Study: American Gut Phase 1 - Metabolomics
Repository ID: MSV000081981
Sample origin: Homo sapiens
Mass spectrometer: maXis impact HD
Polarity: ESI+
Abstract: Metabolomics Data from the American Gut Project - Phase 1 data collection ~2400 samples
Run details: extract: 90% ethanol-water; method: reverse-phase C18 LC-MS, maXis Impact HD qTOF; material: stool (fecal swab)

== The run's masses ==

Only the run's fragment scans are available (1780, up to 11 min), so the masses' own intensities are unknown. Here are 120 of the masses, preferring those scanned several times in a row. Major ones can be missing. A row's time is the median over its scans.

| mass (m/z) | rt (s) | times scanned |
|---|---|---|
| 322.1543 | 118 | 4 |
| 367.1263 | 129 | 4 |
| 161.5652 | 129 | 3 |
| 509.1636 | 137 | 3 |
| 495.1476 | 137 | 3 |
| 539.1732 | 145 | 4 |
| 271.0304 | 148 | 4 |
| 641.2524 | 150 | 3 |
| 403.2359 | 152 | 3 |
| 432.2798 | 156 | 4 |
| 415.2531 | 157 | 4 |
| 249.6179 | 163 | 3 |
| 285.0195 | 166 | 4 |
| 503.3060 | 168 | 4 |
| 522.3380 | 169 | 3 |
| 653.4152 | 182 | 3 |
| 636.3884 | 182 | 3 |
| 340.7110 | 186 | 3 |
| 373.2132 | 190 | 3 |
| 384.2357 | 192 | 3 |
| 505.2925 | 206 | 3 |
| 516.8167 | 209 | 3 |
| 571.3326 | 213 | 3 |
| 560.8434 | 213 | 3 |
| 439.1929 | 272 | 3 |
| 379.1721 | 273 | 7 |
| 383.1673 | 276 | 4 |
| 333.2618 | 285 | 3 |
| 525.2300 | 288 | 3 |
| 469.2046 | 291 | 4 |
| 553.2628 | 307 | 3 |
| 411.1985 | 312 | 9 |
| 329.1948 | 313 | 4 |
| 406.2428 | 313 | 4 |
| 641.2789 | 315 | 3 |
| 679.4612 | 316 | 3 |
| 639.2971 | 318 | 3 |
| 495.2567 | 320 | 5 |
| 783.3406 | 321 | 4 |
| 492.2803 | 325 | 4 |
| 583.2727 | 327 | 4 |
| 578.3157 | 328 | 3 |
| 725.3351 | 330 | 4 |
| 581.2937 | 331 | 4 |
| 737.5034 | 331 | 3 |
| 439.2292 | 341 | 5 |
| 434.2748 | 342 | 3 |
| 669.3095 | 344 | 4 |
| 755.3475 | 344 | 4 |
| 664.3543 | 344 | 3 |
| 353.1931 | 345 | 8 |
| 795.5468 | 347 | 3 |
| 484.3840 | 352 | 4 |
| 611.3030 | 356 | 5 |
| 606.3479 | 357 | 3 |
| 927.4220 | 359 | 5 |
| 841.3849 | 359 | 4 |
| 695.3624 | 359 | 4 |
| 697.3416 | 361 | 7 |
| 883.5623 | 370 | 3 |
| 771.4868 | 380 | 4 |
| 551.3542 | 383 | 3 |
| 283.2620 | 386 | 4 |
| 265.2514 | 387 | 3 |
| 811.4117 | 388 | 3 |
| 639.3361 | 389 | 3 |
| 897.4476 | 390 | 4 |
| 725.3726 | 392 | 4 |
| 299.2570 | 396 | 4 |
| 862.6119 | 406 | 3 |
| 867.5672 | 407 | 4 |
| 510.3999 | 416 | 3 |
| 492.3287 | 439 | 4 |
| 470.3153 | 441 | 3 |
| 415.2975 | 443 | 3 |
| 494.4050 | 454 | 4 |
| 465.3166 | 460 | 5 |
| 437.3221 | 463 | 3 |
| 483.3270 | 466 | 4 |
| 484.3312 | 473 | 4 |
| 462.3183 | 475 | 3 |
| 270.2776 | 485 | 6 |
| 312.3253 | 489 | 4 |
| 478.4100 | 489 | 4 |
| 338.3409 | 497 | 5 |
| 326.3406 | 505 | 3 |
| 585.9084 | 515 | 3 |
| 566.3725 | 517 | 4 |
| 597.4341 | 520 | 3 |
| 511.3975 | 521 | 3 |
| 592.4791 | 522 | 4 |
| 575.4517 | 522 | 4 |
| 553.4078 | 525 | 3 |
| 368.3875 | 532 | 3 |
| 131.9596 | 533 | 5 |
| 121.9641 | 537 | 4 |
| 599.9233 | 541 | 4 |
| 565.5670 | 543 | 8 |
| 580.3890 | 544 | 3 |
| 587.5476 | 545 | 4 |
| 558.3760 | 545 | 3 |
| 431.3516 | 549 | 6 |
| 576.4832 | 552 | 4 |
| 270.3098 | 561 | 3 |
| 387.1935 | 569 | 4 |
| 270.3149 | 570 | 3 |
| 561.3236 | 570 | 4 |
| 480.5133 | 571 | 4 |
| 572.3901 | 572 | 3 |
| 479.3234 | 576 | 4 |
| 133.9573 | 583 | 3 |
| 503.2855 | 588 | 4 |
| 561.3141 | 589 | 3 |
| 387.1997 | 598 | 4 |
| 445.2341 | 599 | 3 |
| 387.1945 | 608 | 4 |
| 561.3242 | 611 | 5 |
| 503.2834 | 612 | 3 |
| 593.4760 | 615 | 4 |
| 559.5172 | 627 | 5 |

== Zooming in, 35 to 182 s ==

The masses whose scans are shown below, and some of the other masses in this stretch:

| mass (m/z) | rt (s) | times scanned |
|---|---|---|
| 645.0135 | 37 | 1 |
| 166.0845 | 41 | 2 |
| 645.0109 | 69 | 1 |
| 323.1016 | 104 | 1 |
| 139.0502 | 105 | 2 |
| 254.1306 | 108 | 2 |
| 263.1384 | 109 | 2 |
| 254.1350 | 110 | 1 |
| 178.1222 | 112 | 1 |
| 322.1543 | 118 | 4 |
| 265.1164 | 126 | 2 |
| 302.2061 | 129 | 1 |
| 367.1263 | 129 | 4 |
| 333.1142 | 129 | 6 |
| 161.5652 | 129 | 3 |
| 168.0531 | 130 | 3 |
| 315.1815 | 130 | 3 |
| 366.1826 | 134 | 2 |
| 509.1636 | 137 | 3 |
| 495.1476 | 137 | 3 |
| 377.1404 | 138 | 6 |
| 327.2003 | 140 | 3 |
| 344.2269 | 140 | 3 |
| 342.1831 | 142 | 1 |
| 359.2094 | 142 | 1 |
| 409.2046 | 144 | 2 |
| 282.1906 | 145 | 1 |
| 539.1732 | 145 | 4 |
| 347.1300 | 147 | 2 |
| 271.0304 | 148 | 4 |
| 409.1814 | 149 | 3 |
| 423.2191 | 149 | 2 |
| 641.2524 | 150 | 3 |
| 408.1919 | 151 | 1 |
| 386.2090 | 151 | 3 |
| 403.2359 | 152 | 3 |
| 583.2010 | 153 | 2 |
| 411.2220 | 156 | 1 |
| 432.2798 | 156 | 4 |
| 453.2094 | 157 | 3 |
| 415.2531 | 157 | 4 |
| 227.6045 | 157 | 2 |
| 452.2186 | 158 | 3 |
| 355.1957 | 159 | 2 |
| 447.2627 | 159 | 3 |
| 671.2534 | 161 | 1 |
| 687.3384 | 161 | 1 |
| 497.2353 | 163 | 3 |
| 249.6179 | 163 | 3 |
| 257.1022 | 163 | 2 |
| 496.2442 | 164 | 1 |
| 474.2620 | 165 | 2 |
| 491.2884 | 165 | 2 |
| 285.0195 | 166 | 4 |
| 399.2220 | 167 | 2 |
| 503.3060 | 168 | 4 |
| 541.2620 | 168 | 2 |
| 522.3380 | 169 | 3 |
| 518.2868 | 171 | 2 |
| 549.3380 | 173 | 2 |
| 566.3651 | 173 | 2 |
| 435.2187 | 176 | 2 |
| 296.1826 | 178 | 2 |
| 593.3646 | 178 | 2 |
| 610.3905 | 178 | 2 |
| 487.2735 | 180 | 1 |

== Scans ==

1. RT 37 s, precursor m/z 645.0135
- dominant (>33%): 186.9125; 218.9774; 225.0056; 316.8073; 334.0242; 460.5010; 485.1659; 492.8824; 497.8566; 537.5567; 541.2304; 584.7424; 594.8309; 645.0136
Reads as inorganic or metal-containing ion.

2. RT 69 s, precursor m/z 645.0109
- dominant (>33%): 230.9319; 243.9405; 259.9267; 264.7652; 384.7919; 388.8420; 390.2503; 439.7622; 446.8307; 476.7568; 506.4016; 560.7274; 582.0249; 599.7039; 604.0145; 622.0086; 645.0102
Reads as inorganic or metal-containing ion.

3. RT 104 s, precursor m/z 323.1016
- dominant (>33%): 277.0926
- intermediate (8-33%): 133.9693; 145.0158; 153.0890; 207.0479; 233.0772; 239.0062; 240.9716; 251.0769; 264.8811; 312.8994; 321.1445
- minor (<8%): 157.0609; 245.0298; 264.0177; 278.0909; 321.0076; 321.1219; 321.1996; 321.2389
Tentative composition C18H15N2O4+. A better scan would help confirm this.

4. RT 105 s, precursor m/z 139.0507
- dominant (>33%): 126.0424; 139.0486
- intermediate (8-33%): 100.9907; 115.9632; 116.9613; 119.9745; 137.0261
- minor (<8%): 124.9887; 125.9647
Tentative composition C6H7N2O2+. A better scan would help confirm this.

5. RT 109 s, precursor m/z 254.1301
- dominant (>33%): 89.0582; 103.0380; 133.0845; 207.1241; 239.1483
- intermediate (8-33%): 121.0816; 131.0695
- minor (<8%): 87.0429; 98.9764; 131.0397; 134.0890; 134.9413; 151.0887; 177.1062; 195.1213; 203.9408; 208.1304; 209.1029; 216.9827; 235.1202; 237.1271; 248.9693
Formula: undetermined. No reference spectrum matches.

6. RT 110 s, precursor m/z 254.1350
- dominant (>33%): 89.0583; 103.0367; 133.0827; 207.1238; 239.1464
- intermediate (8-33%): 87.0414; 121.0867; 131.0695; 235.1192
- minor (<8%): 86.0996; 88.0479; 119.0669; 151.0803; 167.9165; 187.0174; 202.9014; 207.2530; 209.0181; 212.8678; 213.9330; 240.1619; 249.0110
Reads as magnesium adduct ion (MgC8H21N3O3Na+).

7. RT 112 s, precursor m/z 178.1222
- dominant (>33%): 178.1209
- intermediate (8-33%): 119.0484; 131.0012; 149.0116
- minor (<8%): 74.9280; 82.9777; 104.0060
Precursor loses C3H9N to 119.0484. Tentative composition C11H16NO+. A better scan would help confirm this.

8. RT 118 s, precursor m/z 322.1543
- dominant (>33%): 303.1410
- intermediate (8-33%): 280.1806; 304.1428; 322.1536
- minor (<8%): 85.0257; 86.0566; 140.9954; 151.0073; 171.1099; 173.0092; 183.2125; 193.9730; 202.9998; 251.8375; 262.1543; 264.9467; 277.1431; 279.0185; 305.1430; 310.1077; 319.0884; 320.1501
Tentative composition C19H20N3O2+. A better scan would help confirm this.

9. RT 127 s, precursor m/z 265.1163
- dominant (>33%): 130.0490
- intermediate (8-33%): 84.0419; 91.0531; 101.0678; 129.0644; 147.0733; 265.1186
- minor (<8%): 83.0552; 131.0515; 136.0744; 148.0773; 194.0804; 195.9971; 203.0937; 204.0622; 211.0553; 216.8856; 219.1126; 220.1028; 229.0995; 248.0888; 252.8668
Tentatively Phenylacetylglutamine, NC(=O)CCC(NC(=O)Cc1ccccc1)C(=O)O (C13H16N2O4, [M+H]+). Class: Carboxylic acids and derivatives. A better scan would help confirm this.
Possible structures for C13H16N2O4 [M+H]+ (probability):
52% Phenylacetylglutamine, NC(=O)CCC(NC(=O)Cc1ccccc1)C(=O)O
48% none of these

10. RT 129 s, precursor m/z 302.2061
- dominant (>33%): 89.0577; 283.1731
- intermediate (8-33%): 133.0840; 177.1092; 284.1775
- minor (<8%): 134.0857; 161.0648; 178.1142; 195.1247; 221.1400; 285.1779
Reads as magnesium adduct ion (MgC16H31O2Na+).

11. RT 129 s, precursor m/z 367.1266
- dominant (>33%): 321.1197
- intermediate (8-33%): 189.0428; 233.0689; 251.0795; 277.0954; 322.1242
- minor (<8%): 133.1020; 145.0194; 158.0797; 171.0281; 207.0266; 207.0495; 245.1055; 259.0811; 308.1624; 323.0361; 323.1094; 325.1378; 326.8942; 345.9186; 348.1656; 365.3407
Precursor loses CH2O2 to 321.1197. Ion C18H18F3N2O3+, likely [M+H]+ of C18H17F3N2O3; structure open. A better scan would help confirm this.
Possible structures for C18H17F3N2O3 [M+H]+ (probability):
25% Ridogrel, O=C(O)CCCCON=C(c1cccnc1)c1cccc(C(F)(F)F)c1
75% none of these

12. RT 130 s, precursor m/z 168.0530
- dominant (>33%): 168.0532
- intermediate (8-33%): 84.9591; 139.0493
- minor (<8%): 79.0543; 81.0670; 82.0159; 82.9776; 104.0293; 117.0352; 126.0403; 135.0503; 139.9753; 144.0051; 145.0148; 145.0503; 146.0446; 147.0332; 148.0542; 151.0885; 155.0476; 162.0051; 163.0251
By mass alone: 139.0493 C6H7N2O2+. Formula: undetermined. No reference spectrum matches.

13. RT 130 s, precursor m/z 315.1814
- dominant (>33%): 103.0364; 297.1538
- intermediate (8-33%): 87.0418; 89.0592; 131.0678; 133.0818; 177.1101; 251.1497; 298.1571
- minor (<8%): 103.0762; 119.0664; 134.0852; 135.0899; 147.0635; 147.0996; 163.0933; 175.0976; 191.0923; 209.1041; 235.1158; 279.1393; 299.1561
Reads as magnesium adduct ion (MgC15H31O3S+).

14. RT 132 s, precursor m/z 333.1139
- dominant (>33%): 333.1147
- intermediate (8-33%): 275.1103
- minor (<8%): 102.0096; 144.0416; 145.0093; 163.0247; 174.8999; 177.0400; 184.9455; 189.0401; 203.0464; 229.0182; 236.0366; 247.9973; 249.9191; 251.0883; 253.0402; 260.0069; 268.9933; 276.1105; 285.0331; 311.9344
Tentative composition C12H22NaO9+. A better scan would help confirm this.

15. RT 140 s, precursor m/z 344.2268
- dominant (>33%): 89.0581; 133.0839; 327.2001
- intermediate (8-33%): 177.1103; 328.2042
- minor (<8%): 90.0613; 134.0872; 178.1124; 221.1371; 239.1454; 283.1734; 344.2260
Precursor loses NH3 to 327.2001. Composition C14H34NO8+; not identified further. A better scan would help confirm this. Much of the strong signal is not assigned to this ion.

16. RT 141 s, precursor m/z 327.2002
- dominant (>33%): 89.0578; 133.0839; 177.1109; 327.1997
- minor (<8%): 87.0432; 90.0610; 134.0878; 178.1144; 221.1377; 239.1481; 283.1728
Tentative composition C14H31O8+. A better scan would help confirm this. Much of the strong signal is not assigned to this ion.

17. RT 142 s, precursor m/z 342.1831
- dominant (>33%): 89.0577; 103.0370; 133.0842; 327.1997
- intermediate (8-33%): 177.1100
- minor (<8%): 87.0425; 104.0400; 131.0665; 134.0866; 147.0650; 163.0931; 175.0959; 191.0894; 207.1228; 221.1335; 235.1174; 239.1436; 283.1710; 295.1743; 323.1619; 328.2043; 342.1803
Reads as magnesium adduct ion (MgC18H28N3S+).

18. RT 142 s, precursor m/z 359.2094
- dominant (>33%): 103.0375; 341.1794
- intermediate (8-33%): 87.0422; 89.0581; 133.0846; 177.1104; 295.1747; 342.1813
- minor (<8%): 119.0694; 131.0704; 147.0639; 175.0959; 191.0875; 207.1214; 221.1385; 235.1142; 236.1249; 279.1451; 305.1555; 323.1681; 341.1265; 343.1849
Reads as magnesium adduct ion (MgC17H35O4S+).

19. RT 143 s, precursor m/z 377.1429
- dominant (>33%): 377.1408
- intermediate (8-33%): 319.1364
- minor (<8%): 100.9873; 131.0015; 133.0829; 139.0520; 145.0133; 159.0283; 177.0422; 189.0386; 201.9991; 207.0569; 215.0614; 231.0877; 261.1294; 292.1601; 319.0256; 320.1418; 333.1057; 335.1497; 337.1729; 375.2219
Tentative composition C14H26NaO10+. A better scan would help confirm this.

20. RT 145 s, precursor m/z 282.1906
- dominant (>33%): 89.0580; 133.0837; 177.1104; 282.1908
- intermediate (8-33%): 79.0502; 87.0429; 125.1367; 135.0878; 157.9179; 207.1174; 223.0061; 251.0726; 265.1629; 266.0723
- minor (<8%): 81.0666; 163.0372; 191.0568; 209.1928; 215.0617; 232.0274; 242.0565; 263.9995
Precursor loses NH3 to 265.1629. Composition C12H28NO6+; not identified further. A better scan would help confirm this.

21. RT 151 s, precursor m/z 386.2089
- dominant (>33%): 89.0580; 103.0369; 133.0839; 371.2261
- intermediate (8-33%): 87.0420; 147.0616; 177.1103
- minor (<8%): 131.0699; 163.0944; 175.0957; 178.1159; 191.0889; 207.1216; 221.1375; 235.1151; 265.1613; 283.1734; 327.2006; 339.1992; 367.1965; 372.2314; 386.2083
Reads as magnesium adduct ion (MgC13H34N2O9+). A better scan would help confirm this.

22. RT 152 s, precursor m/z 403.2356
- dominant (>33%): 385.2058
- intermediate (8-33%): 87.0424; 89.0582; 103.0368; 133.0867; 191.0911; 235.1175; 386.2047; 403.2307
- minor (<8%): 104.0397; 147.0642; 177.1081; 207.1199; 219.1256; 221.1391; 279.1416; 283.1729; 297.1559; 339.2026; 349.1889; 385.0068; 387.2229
Reads as magnesium adduct ion (MgC14H36N4O6Na+).

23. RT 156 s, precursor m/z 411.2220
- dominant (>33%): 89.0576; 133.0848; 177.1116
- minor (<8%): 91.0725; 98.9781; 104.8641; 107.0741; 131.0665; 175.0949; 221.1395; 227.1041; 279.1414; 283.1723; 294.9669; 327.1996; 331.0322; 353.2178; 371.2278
Tentative composition C18H35O10+. A better scan would help confirm this.

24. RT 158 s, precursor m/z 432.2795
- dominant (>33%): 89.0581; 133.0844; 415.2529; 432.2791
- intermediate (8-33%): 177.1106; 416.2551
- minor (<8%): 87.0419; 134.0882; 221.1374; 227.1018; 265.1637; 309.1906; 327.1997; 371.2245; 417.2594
Precursor loses NH3 to 415.2529. Composition C18H42NO10+; not identified further. Another ion of the same compound would help confirm this.

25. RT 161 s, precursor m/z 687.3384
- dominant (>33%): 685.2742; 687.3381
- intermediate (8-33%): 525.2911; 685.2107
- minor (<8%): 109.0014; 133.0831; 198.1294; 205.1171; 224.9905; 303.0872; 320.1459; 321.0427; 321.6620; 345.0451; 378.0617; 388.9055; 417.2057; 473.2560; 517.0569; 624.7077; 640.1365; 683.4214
Tentative composition C35H52NaO12+. A better scan would help confirm this.

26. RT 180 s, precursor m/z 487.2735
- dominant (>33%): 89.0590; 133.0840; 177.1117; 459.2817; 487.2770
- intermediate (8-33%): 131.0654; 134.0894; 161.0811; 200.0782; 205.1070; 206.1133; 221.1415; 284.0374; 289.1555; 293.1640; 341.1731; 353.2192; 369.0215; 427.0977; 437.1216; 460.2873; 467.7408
Composition C21H43O12+; not identified further. A better scan would help confirm this.

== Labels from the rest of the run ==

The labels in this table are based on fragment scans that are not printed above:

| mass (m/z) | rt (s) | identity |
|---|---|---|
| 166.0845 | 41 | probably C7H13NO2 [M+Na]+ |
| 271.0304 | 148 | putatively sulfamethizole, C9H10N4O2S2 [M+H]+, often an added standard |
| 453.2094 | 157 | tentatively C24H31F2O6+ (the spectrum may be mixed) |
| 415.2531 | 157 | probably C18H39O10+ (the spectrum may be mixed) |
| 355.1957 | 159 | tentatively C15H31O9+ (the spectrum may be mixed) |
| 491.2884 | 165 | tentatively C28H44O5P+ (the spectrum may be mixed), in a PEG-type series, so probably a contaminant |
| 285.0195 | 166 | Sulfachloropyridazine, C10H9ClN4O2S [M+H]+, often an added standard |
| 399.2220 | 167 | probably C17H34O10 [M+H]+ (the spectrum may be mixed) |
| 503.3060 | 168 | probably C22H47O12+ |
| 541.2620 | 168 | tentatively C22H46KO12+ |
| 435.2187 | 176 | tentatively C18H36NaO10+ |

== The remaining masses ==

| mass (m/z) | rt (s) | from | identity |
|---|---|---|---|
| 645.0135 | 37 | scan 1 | probably an inorganic or metal-containing ion |
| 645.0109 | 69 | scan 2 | probably an inorganic or metal-containing ion |
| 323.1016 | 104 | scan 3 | tentatively C18H15N2O4+ |
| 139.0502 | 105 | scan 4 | tentatively C6H7N2O2+ |
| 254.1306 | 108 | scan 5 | unknown |
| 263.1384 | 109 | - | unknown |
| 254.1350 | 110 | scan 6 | probably a magnesium adduct ion |
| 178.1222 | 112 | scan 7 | tentatively C11H16NO+ |
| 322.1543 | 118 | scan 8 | tentatively C19H20N3O2+ |
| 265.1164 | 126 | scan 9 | tentatively Phenylacetylglutamine, C13H16N2O4 [M+H]+ |
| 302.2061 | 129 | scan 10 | probably a magnesium adduct ion |
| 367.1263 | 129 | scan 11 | probably C18H17F3N2O3 [M+H]+ |
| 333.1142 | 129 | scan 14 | tentatively C12H22NaO9+ |
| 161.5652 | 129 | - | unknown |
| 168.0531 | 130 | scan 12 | unknown |
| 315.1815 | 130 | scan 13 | probably a magnesium adduct ion, in a PEG-type series, so probably a contaminant |
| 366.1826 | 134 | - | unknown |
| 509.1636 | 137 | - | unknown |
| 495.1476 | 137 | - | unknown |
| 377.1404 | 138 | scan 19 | tentatively C14H26NaO10+ |
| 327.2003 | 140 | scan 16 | tentatively C14H31O8+ (the spectrum may be mixed) |
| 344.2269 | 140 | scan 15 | probably C14H34NO8+ (the spectrum may be mixed) |
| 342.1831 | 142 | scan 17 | probably a magnesium adduct ion, in a PEG-type series, so probably a contaminant |
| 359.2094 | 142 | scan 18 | probably a magnesium adduct ion, in a PEG-type series, so probably a contaminant |
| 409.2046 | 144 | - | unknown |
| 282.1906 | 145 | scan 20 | probably C12H28NO6+ |
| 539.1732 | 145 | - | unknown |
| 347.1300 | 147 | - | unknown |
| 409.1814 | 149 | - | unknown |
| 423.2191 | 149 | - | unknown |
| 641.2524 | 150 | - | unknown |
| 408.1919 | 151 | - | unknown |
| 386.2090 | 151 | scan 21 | probably a magnesium adduct ion, in a PEG-type series, so probably a contaminant |
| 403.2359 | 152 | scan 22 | probably a magnesium adduct ion, in a PEG-type series, so probably a contaminant |
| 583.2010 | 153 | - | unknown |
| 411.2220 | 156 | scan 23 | tentatively C18H35O10+ |
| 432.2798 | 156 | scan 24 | probably C18H42NO10+ |
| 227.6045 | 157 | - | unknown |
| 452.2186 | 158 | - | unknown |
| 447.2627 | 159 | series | likely a PEG-type polymer or detergent, in a series 44.026 Da apart in neutral mass |
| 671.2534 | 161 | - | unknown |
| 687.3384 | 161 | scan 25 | tentatively C35H52NaO12+ |
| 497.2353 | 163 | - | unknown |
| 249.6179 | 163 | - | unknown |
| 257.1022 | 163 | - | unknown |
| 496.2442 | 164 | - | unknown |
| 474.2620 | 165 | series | likely a PEG-type polymer or detergent, in a series 44.026 Da apart in neutral mass |
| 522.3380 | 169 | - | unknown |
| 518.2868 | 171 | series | likely a PEG-type polymer or detergent, in a series 44.026 Da apart in neutral mass |
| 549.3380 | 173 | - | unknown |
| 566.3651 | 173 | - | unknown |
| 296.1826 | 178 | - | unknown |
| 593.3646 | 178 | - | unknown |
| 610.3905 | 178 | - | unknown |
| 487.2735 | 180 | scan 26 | probably C21H43O12+ |